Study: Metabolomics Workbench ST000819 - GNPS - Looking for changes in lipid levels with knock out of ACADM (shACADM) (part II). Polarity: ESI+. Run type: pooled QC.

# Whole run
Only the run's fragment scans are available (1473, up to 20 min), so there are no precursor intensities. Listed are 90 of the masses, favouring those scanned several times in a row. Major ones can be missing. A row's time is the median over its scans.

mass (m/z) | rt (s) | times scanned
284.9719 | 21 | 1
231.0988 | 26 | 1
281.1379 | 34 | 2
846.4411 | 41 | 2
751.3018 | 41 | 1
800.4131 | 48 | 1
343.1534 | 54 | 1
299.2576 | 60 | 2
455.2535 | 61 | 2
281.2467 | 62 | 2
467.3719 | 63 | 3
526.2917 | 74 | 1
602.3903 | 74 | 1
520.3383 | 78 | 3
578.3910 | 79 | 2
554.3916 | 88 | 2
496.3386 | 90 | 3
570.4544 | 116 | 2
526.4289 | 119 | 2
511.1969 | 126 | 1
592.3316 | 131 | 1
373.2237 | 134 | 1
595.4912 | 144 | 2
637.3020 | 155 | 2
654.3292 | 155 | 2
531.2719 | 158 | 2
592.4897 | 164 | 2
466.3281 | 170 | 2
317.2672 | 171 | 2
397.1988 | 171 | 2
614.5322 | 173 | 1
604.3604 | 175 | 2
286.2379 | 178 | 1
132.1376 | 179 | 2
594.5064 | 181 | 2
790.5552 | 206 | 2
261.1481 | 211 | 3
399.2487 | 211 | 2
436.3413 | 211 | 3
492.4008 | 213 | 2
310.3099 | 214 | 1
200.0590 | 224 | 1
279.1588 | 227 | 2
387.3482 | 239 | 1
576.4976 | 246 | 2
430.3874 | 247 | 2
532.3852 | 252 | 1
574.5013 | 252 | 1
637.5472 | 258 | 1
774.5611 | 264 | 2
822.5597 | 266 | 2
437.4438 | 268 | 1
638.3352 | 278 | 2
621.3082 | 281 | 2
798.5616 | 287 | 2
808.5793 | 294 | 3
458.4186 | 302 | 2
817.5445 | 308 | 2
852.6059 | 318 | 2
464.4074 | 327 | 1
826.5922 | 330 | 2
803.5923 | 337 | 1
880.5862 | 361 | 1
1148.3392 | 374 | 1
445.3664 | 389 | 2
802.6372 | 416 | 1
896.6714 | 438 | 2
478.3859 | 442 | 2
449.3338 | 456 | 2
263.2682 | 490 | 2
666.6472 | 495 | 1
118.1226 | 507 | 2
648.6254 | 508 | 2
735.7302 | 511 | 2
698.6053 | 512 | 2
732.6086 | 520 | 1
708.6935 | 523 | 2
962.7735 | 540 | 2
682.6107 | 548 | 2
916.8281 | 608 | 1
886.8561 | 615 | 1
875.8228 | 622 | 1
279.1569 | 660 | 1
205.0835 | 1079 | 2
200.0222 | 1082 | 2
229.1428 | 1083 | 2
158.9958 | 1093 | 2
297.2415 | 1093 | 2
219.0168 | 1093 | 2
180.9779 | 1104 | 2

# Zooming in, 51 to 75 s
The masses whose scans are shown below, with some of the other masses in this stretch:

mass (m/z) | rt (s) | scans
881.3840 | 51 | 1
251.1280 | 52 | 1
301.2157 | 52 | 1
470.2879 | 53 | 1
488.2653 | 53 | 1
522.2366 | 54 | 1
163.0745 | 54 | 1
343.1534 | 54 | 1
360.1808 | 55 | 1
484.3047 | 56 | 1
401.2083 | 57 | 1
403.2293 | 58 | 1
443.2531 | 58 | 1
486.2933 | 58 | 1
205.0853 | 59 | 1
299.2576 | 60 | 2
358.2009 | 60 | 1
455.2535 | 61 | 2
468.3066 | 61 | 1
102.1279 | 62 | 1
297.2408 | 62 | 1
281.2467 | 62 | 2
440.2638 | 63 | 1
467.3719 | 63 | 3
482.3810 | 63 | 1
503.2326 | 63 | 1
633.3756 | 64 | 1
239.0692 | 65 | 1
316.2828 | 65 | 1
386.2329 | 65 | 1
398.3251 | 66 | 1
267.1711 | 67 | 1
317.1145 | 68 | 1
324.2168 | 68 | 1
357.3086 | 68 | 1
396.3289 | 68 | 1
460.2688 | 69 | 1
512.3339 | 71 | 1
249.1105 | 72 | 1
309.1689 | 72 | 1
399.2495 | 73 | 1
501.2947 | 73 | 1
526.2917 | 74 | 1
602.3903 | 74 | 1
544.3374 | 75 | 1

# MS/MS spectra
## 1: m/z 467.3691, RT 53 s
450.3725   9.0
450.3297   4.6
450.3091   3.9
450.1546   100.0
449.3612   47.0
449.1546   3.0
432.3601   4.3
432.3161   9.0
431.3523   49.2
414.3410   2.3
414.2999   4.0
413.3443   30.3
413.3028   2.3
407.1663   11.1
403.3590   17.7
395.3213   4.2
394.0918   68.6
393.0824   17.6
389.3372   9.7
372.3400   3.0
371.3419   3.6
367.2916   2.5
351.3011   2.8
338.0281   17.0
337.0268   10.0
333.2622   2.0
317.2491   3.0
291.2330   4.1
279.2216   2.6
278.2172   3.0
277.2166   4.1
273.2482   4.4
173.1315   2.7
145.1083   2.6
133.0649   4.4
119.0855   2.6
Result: Neutral losses: H2O to 449.3612, 2 H2O to 431.3523.

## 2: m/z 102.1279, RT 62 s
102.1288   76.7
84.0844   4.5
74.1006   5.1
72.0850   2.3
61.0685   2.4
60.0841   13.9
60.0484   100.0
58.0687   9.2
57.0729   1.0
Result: Tentative composition C6H16N+.

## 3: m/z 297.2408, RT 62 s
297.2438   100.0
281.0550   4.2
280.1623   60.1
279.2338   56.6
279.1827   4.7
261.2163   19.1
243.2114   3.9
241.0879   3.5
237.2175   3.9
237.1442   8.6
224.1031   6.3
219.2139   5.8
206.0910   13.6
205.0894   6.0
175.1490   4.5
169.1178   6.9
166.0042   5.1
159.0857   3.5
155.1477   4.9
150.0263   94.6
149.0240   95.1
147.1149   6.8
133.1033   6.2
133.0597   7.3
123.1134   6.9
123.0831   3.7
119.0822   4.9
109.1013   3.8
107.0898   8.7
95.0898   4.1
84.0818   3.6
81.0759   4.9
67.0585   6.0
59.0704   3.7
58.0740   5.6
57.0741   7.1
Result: The ion is C18H33O3+. This scan alone may not settle the call.

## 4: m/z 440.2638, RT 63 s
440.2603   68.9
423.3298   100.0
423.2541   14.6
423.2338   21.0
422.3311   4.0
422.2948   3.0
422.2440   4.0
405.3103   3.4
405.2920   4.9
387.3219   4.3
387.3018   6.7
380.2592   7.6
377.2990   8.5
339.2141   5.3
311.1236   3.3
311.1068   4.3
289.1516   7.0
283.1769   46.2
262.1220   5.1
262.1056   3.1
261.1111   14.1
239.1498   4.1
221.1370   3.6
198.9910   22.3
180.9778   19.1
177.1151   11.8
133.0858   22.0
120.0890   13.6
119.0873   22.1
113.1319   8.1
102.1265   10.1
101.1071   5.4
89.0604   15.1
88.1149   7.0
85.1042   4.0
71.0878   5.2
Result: The ion is C20H42NO7S+. This scan alone may not settle the call.

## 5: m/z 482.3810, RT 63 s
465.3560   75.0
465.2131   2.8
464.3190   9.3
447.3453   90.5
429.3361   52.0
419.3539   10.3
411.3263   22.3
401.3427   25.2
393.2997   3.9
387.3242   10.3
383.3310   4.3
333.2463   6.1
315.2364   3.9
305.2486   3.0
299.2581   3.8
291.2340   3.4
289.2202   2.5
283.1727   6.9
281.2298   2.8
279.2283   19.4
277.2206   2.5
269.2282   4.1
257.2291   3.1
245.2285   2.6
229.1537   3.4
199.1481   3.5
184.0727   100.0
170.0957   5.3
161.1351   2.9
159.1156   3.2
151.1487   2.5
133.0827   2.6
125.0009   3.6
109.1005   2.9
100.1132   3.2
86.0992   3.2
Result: Neutral losses: NH3 to 465.3560, H2O + NH3 to 447.3453.

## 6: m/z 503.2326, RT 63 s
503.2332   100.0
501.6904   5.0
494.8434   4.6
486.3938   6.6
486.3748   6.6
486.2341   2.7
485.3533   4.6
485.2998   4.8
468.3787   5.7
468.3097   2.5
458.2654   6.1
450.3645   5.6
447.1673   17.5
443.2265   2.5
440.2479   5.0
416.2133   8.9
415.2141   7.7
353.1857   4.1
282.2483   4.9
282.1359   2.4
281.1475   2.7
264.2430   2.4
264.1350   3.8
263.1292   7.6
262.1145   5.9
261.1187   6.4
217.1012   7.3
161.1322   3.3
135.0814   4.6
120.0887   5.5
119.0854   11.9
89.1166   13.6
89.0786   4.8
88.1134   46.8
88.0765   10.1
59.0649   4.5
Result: Low-mass fragments fit 161.1322 C12H17+, 135.0814 C9H11O+, 119.0854 C9H11+, 88.0765 C4H10NO+.

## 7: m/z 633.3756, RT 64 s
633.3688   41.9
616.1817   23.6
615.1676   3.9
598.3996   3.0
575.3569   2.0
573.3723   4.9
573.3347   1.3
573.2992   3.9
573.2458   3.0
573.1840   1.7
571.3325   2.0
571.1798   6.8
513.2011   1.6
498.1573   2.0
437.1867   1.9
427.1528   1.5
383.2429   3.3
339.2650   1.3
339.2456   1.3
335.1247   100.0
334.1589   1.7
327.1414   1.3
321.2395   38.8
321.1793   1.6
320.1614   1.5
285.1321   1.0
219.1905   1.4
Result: C37H54NaO7+; most likely C37H54O7 as [M+Na]+. No structure assigned. Estimated probability 0.78. Class: Prenol lipids.
Peak assignments:
  321.2395: C18H34NaO3+
  335.1247: C19H20NaO4+

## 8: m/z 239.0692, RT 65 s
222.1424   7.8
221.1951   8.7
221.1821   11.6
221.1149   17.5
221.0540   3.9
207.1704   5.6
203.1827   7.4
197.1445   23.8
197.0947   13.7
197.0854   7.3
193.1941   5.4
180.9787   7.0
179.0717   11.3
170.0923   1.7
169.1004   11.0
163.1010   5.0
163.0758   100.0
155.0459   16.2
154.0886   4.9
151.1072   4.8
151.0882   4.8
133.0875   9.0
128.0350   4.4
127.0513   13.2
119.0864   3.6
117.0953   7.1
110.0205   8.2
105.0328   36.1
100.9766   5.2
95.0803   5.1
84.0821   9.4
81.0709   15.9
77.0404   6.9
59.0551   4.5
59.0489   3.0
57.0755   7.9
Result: Tentative composition C15H11O3+.

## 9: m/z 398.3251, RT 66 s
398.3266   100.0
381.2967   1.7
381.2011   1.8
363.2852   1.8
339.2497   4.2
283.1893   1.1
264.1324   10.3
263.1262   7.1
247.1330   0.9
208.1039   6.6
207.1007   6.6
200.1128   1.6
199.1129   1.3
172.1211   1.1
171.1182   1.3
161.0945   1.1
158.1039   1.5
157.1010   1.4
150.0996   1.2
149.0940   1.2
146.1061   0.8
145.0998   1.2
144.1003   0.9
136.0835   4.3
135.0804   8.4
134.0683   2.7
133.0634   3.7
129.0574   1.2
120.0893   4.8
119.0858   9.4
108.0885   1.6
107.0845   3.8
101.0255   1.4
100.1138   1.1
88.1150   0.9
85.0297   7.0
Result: Tentative composition C23H44NO4+.

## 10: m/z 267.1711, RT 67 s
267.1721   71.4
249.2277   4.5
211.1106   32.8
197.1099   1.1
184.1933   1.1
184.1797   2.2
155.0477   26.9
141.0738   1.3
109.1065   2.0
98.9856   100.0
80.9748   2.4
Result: Neutral losses: C4H8 to 211.1106. Ranked ion formulas (unconfirmed): C14H28KO2+, score 0.31.

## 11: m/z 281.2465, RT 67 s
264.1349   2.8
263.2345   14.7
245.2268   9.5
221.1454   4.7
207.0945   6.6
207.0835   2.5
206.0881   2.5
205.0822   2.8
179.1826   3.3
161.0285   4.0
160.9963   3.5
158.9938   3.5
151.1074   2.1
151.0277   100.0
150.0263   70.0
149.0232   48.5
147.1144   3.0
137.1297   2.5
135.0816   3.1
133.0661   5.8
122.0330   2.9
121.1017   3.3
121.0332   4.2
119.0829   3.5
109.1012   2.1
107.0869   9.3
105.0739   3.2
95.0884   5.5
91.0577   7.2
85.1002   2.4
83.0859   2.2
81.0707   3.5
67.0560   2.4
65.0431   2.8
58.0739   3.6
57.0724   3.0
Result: The ion is C18H33O2+. This scan alone may not settle the call. Much of the strong signal is not assigned to this ion.

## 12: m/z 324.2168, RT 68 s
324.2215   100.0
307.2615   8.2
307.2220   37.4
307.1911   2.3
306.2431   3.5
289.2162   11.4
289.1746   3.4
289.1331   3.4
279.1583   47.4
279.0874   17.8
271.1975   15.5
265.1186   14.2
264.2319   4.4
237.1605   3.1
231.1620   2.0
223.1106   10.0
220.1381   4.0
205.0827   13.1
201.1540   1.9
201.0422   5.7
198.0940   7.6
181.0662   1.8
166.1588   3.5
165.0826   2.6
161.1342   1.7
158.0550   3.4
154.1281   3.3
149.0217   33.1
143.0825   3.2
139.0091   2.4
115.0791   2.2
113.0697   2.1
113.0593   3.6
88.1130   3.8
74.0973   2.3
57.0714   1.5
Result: Low-mass fragments fit 166.1588 C11H20N+, 88.1130 C5H14N+.

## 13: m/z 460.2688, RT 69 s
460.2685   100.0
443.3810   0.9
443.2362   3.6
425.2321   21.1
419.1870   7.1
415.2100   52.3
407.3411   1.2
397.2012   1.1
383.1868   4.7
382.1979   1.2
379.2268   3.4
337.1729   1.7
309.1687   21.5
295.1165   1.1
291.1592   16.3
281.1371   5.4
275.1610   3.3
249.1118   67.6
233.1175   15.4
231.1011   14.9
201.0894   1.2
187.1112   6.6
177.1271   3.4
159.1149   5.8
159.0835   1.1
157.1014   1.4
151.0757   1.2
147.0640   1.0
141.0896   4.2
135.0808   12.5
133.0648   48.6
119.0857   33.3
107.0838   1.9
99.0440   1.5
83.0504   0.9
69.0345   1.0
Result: C26H38NO6+; most likely C26H34O6 as [M+NH4]+. No structure assigned. Estimated probability 0.78.
Peak assignments:
  119.0857: C9H11+
  133.0648: C9H9O+
  135.0808: C9H11O+
  177.1271: C12H17O+
  187.1112: C13H15O+
  231.1011: C14H15O3+
  233.1175: C14H17O3+
  249.1118: C14H17O4+
  281.1371: C15H21O5+ loss of C11H17NO
  291.1592: C17H23O4+ loss of C9H15NO2
  309.1687: C17H25O5+ loss of C9H13NO
  379.2268: C25H31O3+
  383.1868: C23H27O5+
  415.2100: C24H31O6+ loss of C2H7N
  425.2321: C26H33O5+ loss of H2O + NH3
  460.2685: C26H38NO6+ precursor

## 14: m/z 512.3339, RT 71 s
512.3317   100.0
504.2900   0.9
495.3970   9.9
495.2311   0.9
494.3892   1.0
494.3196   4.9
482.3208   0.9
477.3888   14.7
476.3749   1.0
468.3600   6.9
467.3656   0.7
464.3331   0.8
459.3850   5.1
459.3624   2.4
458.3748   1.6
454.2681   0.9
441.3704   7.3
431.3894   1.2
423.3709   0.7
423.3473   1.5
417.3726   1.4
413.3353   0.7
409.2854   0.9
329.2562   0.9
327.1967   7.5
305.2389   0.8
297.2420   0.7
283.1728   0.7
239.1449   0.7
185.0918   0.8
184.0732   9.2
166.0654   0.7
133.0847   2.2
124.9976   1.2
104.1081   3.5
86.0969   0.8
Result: Low-mass fragments fit 104.1081 C5H14NO+, 86.0969 C5H12N+. Commonly read as 104.1081 (choline), though other structures fit.

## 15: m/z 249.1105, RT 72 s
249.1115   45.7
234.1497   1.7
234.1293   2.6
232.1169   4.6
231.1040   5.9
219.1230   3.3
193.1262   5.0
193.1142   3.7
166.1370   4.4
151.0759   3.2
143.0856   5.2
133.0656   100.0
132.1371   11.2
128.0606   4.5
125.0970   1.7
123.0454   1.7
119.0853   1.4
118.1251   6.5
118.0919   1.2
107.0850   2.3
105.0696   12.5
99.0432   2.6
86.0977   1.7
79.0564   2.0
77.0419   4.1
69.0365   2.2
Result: Low-mass fragments fit 143.0856 C11H11+, 105.0696 C8H9+.

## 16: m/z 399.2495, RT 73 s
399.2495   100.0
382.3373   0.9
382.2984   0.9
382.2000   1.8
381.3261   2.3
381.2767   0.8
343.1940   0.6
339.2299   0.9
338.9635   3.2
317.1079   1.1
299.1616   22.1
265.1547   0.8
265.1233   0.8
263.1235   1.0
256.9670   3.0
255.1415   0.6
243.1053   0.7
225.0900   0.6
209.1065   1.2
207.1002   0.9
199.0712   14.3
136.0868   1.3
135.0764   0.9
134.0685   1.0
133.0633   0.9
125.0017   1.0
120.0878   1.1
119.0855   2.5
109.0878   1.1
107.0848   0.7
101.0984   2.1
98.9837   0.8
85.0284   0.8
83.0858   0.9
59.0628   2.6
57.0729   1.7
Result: [M+H]+ of C18H39O7P; best candidate, uncertain: Tri(butoxyethyl)phosphate, CCCCOCCOP(=O)(OCCOCCCC)OCCOCCCC.

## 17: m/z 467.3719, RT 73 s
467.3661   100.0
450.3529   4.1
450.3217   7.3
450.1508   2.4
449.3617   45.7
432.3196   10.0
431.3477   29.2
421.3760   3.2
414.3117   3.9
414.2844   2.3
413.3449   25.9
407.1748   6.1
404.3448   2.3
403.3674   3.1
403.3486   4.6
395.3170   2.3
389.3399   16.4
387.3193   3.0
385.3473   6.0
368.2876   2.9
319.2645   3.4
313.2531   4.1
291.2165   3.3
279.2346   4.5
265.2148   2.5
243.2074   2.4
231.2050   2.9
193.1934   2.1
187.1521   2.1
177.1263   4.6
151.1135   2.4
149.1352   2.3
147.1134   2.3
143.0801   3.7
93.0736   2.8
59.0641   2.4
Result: Neutral losses: H2O to 449.3617, 3 H2O to 413.3449.

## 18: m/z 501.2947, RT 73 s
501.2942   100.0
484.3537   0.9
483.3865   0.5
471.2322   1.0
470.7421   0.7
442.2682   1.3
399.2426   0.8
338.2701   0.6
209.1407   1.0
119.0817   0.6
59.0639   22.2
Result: Tentative composition C28H41N2O6+. This ion alone may not settle the call.

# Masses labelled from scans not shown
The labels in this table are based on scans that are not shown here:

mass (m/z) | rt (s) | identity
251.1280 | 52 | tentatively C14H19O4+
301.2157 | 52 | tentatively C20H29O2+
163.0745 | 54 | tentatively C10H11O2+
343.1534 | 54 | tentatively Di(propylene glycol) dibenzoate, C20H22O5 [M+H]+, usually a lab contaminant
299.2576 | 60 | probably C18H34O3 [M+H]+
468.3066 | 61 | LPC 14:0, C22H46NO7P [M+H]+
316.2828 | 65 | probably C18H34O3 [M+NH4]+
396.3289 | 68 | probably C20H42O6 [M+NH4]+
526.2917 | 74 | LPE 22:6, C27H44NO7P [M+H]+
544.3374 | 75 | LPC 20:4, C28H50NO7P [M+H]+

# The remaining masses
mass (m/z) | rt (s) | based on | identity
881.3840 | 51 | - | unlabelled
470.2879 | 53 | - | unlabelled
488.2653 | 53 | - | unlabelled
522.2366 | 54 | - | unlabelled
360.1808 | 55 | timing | probably [M+NH4]+ of the molecule that gives 343.1534 (tentatively Di(propylene glycol) dibenzoate), usually a lab contaminant
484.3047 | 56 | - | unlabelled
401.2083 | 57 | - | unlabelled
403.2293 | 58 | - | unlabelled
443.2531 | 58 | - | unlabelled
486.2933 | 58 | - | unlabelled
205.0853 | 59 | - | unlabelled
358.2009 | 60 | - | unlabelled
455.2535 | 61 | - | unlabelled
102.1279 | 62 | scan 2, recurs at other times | tentatively C6H16N+ (perhaps background, or a peak's tail)
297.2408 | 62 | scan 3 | probably C18H33O3+
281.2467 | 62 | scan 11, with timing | probably [M+H-H2O]+ of the molecule that gives 299.2576 (C18H34O3)
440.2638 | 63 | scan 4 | probably C20H42NO7S+
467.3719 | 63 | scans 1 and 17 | unlabelled
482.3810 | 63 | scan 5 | unlabelled
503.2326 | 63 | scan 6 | unlabelled
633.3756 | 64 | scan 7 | probably C37H54O7 [M+Na]+
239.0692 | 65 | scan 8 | tentatively C15H11O3+
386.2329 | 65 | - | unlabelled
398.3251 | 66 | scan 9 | tentatively C23H44NO4+
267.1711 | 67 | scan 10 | unlabelled
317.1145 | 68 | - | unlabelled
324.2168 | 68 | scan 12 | unlabelled
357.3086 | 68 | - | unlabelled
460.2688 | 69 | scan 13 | probably C26H34O6 [M+NH4]+
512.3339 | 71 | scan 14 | unlabelled
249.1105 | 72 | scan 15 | unlabelled
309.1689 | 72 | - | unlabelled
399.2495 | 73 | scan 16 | tentatively Tri(butoxyethyl)phosphate, C18H39O7P [M+H]+, usually a lab contaminant
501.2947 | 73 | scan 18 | tentatively C28H41N2O6+
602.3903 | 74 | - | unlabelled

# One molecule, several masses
- At 54 s, 2 masses probably come from one molecule, tentatively Di(propylene glycol) dibenzoate (C20H22O5), usually a lab contaminant: 343.1534 [M+H]+ and 360.1808 [M+NH4]+.
- At 60 s, 2 masses probably come from one molecule, C18H34O3: 299.2576 [M+H]+ and 281.2467 [M+H-H2O]+.